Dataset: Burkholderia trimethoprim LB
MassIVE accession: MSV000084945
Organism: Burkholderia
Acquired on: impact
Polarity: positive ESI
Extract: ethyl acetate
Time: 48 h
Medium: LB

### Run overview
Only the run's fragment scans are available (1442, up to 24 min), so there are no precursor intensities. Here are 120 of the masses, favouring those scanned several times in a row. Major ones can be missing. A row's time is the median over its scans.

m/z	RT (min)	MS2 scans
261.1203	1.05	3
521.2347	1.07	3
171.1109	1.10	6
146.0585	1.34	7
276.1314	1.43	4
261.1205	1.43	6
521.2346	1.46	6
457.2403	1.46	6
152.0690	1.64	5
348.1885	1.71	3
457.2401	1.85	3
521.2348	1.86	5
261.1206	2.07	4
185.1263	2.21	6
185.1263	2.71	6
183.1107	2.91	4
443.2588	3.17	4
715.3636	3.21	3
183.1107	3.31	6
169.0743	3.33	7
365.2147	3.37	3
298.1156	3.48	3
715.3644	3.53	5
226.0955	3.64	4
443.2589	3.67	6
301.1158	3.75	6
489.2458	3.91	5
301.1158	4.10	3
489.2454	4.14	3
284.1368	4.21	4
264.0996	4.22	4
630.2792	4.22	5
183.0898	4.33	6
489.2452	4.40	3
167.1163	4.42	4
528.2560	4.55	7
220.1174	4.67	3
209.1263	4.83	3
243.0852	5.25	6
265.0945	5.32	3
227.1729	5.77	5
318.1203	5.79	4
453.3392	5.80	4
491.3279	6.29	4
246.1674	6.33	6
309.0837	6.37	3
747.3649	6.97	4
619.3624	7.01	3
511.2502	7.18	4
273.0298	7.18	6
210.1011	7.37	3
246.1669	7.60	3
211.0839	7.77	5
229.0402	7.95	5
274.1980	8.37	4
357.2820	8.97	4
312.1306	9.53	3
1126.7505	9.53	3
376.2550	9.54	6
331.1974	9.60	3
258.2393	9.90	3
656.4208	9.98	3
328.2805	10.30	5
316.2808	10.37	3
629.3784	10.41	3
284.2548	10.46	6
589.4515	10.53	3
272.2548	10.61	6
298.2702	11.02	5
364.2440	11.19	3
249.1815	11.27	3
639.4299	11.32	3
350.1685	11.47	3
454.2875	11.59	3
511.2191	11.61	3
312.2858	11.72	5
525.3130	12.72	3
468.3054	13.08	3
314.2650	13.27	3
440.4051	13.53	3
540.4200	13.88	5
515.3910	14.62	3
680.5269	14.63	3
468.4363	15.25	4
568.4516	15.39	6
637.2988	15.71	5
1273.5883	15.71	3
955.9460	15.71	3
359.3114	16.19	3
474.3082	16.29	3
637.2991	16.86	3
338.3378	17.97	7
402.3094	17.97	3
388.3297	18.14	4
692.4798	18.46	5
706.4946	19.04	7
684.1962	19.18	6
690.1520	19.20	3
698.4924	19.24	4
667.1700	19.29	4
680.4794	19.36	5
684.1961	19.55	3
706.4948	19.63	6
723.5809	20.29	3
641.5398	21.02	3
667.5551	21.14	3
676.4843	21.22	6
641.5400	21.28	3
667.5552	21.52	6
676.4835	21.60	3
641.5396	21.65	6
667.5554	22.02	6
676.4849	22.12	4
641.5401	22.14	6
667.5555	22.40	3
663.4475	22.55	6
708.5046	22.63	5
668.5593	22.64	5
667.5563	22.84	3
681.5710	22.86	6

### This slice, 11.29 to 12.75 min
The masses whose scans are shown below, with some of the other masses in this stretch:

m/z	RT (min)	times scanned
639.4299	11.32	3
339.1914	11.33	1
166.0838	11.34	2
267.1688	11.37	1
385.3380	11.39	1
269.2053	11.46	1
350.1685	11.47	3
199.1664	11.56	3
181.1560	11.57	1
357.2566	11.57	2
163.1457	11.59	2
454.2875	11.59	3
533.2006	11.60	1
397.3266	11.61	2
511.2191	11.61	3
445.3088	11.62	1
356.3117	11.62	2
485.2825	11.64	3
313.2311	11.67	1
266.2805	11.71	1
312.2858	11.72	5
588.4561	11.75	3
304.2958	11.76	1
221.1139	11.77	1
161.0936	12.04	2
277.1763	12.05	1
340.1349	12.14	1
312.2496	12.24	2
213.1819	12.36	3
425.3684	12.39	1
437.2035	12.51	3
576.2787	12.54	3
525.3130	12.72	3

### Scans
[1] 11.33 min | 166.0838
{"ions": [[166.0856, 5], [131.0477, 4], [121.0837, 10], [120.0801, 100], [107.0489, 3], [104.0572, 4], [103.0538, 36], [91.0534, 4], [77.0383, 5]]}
Ion C9H12NO2+, likely [M+H]+ of C9H11NO2; structure open.
Structure candidates for C9H11NO2 [M+H]+, most likely first:
  Phenylalanine, NC(Cc1ccccc1)C(=O)O, p=30%
  other, p=70%
Peak assignments:
  77.0383: C6H5+ (C3H7NO2 lost)
  103.0538: C8H7+ (CH5NO2 lost)
  120.0801: C8H10N+ (CH2O2 lost)
  166.0856: C9H12NO2+ precursor

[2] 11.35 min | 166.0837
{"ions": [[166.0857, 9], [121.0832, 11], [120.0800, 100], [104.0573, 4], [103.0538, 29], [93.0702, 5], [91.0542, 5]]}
Ion C9H12NO2+, likely [M+H]+ of C9H11NO2; structure open.
Structure candidates for C9H11NO2 [M+H]+, most likely first:
  Phenylalanine, NC(Cc1ccccc1)C(=O)O, p=30%
  other, p=70%
Peak assignments:
  91.0542: C7H7+ (C2H5NO2 lost)
  93.0702: C7H9+ (C2H3NO2 lost)
  103.0538: C8H7+ (CH5NO2 lost)
  120.0800: C8H10N+ (CH2O2 lost)
  166.0857: C9H12NO2+ precursor

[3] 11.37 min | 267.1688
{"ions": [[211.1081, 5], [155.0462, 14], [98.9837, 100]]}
[M+H]+ of C12H27O4P, probably Tributyl phosphate, CCCCOP(=O)(OCCCC)OCCCC. Class: Organic phosphoric acids and derivatives.
Structure candidates for C12H27O4P [M+H]+, most likely first:
  Tributyl phosphate, CCCCOP(=O)(OCCCC)OCCCC, p=78%
  Triisobutyl phosphate, CC(C)COP(=O)(OCC(C)C)OCC(C)C, p=6%
  other, p=16%
Peak assignments:
  98.9837: H4O4P+
  155.0462: C4H12O4P+
  211.1081: C8H20O4P+ (*OP(=O)(OCCCC)OCCCC)

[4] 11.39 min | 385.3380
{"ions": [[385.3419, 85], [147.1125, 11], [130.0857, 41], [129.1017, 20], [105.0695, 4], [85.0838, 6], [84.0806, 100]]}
[M+H]+ of C22H44N2O3; probably Lys-C16:0, CCCCCCCCCCCCCCCC(=O)NC(CCCCN)C(=O)O or a near isomer. Class: Carboxylic acids and derivatives.
Peak assignments:
  84.0806: C5H10N+
  105.0695: C8H9+
  129.1017: C6H13N2O+
  130.0857: C6H12NO2+
  147.1125: C6H15N2O2+
  385.3419: C22H45N2O3+ precursor

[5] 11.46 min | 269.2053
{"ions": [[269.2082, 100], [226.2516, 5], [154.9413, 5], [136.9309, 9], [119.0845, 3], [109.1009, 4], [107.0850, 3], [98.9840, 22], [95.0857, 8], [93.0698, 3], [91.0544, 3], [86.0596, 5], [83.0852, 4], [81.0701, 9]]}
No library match. Formula: undetermined. Fragments with one fitting formula: 109.1009 C8H13+, 95.0857 C7H11+, 93.0698 C7H9+, 83.0852 C6H11+, 81.0701 C6H9+.

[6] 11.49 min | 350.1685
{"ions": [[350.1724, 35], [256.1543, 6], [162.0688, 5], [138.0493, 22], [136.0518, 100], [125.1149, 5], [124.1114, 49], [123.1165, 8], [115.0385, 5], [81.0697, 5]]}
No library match. Formula: undetermined. Fragments with one fitting formula: 123.1165 C9H15+, 81.0697 C6H9+.

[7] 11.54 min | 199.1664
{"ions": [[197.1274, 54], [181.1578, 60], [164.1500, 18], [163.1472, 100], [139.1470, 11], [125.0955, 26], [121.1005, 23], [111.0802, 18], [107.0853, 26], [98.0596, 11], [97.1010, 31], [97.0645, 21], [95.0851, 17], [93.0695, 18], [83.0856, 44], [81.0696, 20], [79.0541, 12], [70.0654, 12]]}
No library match. Formula: undetermined. Fragments with one fitting formula: 139.1470 C10H19+.

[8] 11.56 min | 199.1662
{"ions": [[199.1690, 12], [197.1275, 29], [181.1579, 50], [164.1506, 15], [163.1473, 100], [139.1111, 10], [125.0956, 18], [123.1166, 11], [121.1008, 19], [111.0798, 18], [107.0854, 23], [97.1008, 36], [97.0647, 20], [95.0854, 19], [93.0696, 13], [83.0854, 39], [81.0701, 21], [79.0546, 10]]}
Ion C12H23O2+, likely [M+H]+ of C12H22O2; structure open.
Peak assignments:
  79.0546: C6H7+
  81.0701: C6H9+
  83.0854: C6H11+
  93.0696: C7H9+
  95.0854: C7H11+
  97.0647: C6H9O+
  97.1008: C7H13+
  107.0854: C8H11+
  111.0798: C7H11O+ (C5H12O lost)
  121.1008: C9H13+
  123.1166: C9H15+ (C3H8O2 lost)
  125.0956: C8H13O+ (C4H10O lost)
  139.1111: C9H15O+ (C3H8O lost)
  163.1473: C12H19+ (2 H2O lost)
  181.1579: C12H21O+ (H2O lost)
  199.1690: C12H23O2+ precursor

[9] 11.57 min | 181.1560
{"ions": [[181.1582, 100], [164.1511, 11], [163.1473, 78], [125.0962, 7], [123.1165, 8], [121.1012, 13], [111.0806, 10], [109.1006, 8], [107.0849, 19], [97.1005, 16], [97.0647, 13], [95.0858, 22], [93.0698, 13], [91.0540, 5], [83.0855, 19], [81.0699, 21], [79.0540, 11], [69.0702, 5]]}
Appears at about the same time as scan 8, and the two masses fit one molecule, C12H22O2, as [M+H]+ there and [M+H-H2O]+ here. Without that clue: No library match. Formula: undetermined. Fragments with one fitting formula: 121.1012 C9H13+.

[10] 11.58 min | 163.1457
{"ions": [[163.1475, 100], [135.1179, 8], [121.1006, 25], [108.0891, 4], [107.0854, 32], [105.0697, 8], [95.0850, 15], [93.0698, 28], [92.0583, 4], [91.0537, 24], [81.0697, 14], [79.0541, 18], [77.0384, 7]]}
Elutes with scan 8, and together they fit one molecule, C12H22O2, as [M+H]+ there and [M+H-2H2O]+ here. That would make the ion C12H19+.
Peak assignments:
  77.0384: C6H5+ (C6H14 lost)
  79.0541: C6H7+ (C6H12 lost)
  81.0697: C6H9+ (C6H10 lost)
  91.0537: C7H7+ (C5H12 lost)
  93.0698: C7H9+ (C5H10 lost)
  95.0850: C7H11+ (C5H8 lost)
  105.0697: C8H9+ (C4H10 lost)
  107.0854: C8H11+ (C4H8 lost)
  121.1006: C9H13+ (C3H6 lost)
  135.1179: C10H15+ (C2H4 lost)
  163.1475: C12H19+ precursor

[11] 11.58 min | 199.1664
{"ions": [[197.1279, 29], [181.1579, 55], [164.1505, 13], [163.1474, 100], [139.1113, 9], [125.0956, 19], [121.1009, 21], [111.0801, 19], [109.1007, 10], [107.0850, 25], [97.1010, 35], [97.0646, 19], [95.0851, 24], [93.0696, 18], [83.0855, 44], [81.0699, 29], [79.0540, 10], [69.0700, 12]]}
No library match. Formula: undetermined.

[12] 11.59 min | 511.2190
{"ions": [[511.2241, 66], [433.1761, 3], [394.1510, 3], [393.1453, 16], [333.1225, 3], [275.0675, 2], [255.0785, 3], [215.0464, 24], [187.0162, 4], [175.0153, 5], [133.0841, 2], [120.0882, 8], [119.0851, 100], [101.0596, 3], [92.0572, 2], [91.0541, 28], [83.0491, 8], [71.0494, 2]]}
Ion formula probably C29H36O6P+.
Structure candidates for C29H35O6P [M+H]+, most likely first:
  CC(C)(c1ccccc1)c1ccc(OP2(=O)OCC(CO)(CO)CO2)c(C(C)(C)c2ccccc2)c1 (in silico), p=10%
  other, p=90%
Peak assignments:
  83.0491: C5H7O+
  91.0541: C7H7+
  119.0851: C9H11+
  175.0153: C6H8O4P+
  215.0464: C9H12O4P+
  511.2241: C29H36O6P+ precursor

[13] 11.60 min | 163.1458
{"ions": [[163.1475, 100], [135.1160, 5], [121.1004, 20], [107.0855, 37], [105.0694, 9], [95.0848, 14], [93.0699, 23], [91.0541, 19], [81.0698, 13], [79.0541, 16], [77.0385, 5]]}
Appears at about the same time as scan 8, and the two masses fit one molecule, C12H22O2, as [M+H]+ there and [M+H-2H2O]+ here. From this scan alone: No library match. Formula: undetermined.

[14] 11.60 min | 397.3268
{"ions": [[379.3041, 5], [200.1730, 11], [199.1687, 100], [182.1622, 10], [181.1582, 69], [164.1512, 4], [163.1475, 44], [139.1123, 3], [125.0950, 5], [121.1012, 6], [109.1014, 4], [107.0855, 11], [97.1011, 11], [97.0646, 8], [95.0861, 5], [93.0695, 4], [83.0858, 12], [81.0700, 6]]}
Appears at about the same time as scan 8, and together they fit one molecule, C12H22O2, as [M+H]+ there and [2M+H]+ here. The ion is then C24H45O4+.
Peak assignments:
  81.0700: C6H9+
  83.0858: C6H11+
  93.0695: C7H9+
  95.0861: C7H11+
  97.0646: C6H9O+
  97.1011: C7H13+
  107.0855: C8H11+
  121.1012: C9H13+
  125.0950: C8H13O+
  163.1475: C12H19+
  181.1582: C12H21O+
  199.1687: C12H23O2+

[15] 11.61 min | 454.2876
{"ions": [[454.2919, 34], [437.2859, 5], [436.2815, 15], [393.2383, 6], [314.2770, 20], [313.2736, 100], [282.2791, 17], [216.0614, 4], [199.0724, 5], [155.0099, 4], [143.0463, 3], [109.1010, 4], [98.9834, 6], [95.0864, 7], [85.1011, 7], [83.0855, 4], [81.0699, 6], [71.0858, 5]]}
A weak lead: LPE 16:0, C21H44NO7P, [M+H]+.
Peak assignments:
  71.0858: C5H11+
  81.0699: C6H9+
  85.1011: C6H13+
  95.0864: C7H11+
  98.9834: H4O4P+
  109.1010: C8H13+
  155.0099: C3H8O5P+
  199.0724: C6H16O5P+
  282.2791: C18H36NO+
  313.2736: C19H37O3+
  393.2383: C19H38O6P+ (C2H7NO lost)
  436.2815: C21H43NO6P+ (H2O lost)
  454.2919: C21H45NO7P+ precursor

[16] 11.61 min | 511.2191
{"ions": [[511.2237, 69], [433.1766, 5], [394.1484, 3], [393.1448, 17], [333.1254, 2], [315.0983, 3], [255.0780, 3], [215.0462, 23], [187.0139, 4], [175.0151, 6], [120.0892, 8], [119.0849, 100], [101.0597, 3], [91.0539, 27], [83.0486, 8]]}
Ion formula probably C29H36O6P+.
Structure candidates for C29H35O6P [M+H]+, most likely first:
  CC(C)(c1ccccc1)c1ccc(OP2(=O)OCC(CO)(CO)CO2)c(C(C)(C)c2ccccc2)c1 (in silico), p=10%
  other, p=90%
Peak assignments:
  83.0486: C5H7O+
  91.0539: C7H7+
  119.0849: C9H11+
  175.0151: C6H8O4P+
  215.0462: C9H12O4P+
  433.1766: C23H30O6P+ (C6H6 lost)
  511.2237: C29H36O6P+ precursor

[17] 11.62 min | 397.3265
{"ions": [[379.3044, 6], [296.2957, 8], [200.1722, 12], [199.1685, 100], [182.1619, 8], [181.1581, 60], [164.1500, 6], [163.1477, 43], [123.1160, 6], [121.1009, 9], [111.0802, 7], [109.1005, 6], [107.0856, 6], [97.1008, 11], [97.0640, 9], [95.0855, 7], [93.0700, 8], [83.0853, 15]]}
Comes out with scan 8, and the two masses fit one molecule, C12H22O2, as [M+H]+ there and [2M+H]+ here. Going by this scan only: Possibly a dimer of the ion at 199.1685. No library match. Formula: undetermined. Fragments with one fitting formula: 121.1009 C9H13+, 107.0856 C8H11+, 97.1008 C7H13+, 95.0855 C7H11+, 93.0700 C7H9+, 83.0853 C6H11+.

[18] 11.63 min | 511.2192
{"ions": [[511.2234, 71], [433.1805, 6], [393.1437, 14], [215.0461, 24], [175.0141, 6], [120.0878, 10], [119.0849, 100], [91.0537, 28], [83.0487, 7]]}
Ion formula probably C29H36O6P+.
Structure candidates for C29H35O6P [M+H]+, most likely first:
  CC(C)(c1ccccc1)c1ccc(OP2(=O)OCC(CO)(CO)CO2)c(C(C)(C)c2ccccc2)c1 (in silico), p=10%
  other, p=90%
Peak assignments:
  83.0487: C5H7O+
  91.0537: C7H7+
  119.0849: C9H11+
  175.0141: C6H8O4P+
  215.0461: C9H12O4P+
  393.1437: C20H26O6P+
  433.1805: C23H30O6P+ (C6H6 lost)
  511.2234: C29H36O6P+ precursor

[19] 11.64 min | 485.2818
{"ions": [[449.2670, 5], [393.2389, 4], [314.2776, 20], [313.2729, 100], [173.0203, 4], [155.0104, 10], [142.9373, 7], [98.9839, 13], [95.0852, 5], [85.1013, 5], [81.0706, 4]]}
A weak lead: LPG 16:0, C22H45O9P, [M+H]+.
Peak assignments:
  81.0706: C6H9+
  85.1013: C6H13+
  95.0852: C7H11+
  98.9839: H4O4P+
  155.0104: C3H8O5P+
  173.0203: C3H10O6P+
  313.2729: C19H37O3+
  449.2670: C22H42O7P+ (2 H2O lost)

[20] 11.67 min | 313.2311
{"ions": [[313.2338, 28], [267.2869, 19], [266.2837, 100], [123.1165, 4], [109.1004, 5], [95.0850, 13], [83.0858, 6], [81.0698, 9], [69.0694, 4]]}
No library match. Formula: undetermined. Fragments with one fitting formula: 83.0858 C6H11+, 81.0698 C6H9+.

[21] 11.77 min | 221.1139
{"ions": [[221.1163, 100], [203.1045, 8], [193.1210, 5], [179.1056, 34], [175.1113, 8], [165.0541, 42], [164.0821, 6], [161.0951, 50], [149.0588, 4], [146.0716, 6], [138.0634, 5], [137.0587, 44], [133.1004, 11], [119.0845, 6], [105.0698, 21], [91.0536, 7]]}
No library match. Formula: undetermined. Precursor loses H2O to 203.1045.

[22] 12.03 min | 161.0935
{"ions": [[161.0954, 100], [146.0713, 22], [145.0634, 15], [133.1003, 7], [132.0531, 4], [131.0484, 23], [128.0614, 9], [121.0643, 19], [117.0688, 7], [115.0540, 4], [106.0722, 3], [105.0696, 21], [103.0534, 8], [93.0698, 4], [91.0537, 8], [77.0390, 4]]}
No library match. Formula: undetermined. Fragments with one fitting formula: 115.0540 C9H7+, 105.0696 C8H9+, 93.0698 C7H9+.

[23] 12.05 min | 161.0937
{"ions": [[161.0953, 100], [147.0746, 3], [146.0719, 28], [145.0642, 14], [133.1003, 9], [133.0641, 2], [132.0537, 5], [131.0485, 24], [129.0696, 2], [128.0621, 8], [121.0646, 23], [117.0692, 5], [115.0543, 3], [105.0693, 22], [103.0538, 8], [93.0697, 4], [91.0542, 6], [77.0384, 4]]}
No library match. Formula: undetermined. Fragments with one fitting formula: 115.0543 C9H7+, 93.0697 C7H9+, 91.0542 C7H7+. Often a marker: 91.0542 (benzyl or tropylium); isomers are possible.

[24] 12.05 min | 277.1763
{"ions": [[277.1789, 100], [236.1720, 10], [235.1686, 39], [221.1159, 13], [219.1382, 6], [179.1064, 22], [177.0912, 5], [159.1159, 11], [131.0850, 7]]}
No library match. Formula: undetermined.

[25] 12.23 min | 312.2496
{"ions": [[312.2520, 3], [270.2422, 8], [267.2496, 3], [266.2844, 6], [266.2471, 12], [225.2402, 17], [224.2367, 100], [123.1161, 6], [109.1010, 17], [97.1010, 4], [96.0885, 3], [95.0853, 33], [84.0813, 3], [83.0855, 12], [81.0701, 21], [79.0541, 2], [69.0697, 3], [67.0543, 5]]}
Ion C18H34NO3+, likely [M+H]+ of C18H33NO3; structure open. Class: Carboxylic acids and derivatives.
Structure candidates for C18H33NO3 [M+H]+, most likely first:
  CCCCCCC=CCCCCCCC(NC(C)=O)C(=O)O (in silico), p=16%
  other, p=84%
Peak assignments:
  67.0543: C5H7+
  81.0701: C6H9+
  83.0855: C6H11+
  95.0853: C7H11+
  97.1010: C7H13+
  109.1010: C8H13+
  123.1161: C9H15+
  224.2367: C15H30N+ (C3H4O3 lost)
  266.2471: C17H32NO+ (CH2O2 lost)
  270.2422: C16H32NO2+ (C2H2O lost)
  312.2520: C18H34NO3+ precursor

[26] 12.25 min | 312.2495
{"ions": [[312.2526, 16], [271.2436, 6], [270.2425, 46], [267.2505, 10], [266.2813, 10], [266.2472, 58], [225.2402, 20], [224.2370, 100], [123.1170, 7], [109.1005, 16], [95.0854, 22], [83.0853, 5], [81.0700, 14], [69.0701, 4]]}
Ion C18H34NO3+, likely [M+H]+ of C18H33NO3; structure open. Class: Carboxylic acids and derivatives.
Structure candidates for C18H33NO3 [M+H]+, most likely first:
  CCCCCCC=CCCCCCCC(NC(C)=O)C(=O)O (in silico), p=16%
  other, p=84%
Peak assignments:
  69.0701: C5H9+
  81.0700: C6H9+
  83.0853: C6H11+
  95.0854: C7H11+
  109.1005: C8H13+
  123.1170: C9H15+
  224.2370: C15H30N+ (C3H4O3 lost)
  266.2472: C17H32NO+ (CH2O2 lost)
  270.2425: C16H32NO2+ (C2H2O lost)
  312.2526: C18H34NO3+ precursor

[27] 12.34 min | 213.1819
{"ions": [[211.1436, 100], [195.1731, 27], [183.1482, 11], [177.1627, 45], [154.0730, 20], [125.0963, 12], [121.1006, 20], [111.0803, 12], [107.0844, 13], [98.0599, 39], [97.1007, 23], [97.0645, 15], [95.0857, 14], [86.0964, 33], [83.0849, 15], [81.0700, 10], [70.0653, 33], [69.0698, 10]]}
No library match. Formula: undetermined.

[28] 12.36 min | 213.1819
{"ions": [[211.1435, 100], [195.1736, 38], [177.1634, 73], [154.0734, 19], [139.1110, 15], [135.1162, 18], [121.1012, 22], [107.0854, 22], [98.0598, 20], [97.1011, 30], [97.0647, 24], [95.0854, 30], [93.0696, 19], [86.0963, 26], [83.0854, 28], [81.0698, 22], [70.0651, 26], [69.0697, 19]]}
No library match. Formula: undetermined.

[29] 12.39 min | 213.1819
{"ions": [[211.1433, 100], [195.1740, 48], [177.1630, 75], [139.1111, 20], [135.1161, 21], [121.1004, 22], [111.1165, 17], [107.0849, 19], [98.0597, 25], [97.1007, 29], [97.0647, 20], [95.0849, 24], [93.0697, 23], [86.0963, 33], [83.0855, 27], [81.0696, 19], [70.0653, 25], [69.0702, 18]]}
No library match. Formula: undetermined.

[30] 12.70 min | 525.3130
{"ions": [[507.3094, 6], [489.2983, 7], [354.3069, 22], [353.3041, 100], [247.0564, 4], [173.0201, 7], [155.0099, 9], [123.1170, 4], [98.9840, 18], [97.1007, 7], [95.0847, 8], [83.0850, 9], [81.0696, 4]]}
A weak lead: LPG 19:1, C25H49O9P, [M+H]+.
Peak assignments:
  81.0696: C6H9+
  83.0850: C6H11+
  95.0847: C7H11+
  97.1007: C7H13+
  98.9840: H4O4P+
  155.0099: C3H8O5P+
  173.0201: C3H10O6P+
  247.0564: C6H16O8P+
  353.3041: C22H41O3+
  489.2983: C25H46O7P+ (2 H2O lost)
  507.3094: C25H48O8P+ (H2O lost)

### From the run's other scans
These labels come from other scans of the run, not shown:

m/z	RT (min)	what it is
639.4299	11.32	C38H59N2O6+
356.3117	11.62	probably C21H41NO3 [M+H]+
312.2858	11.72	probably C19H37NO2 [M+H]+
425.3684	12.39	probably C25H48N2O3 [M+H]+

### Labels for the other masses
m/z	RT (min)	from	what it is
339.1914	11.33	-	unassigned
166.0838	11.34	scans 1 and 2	probably C9H11NO2 [M+H]+
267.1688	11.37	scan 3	likely Tributyl phosphate, C12H27O4P [M+H]+, usually a lab contaminant
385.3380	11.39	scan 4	likely Lys-C16:0 or an isomer, C22H44N2O3 [M+H]+
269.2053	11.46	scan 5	unassigned
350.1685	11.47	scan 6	unassigned
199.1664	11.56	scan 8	probably C12H22O2 [M+H]+
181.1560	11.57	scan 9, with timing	probably [M+H-H2O]+ of the molecule that gives 199.1664 (C12H22O2)
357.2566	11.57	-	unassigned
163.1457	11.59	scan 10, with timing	probably [M+H-2H2O]+ of the molecule that gives 199.1664 (C12H22O2)
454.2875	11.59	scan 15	tentatively LPE 16:0, C21H44NO7P [M+H]+
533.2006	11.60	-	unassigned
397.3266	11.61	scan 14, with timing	probably [2M+H]+ of the molecule that gives 199.1664 (C12H22O2)
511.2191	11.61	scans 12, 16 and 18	tentatively C29H36O6P+
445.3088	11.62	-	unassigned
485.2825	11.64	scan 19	tentatively LPG 16:0, C22H45O9P [M+H]+
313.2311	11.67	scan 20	unassigned
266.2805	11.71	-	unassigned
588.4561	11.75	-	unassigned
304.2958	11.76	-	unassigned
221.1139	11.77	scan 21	unassigned
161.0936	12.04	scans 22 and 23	unassigned
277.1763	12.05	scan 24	unassigned
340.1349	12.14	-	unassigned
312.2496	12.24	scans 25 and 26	probably C18H33NO3 [M+H]+
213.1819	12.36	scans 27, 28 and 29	unassigned
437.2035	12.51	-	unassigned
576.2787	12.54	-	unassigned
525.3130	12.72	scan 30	tentatively LPG 19:1, C25H49O9P [M+H]+

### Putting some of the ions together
- At 11.56 min, 4 masses probably come from one molecule, C12H22O2: 199.1664 [M+H]+, 181.1560 [M+H-H2O]+, 163.1457 [M+H-2H2O]+ and 397.3266 [2M+H]+.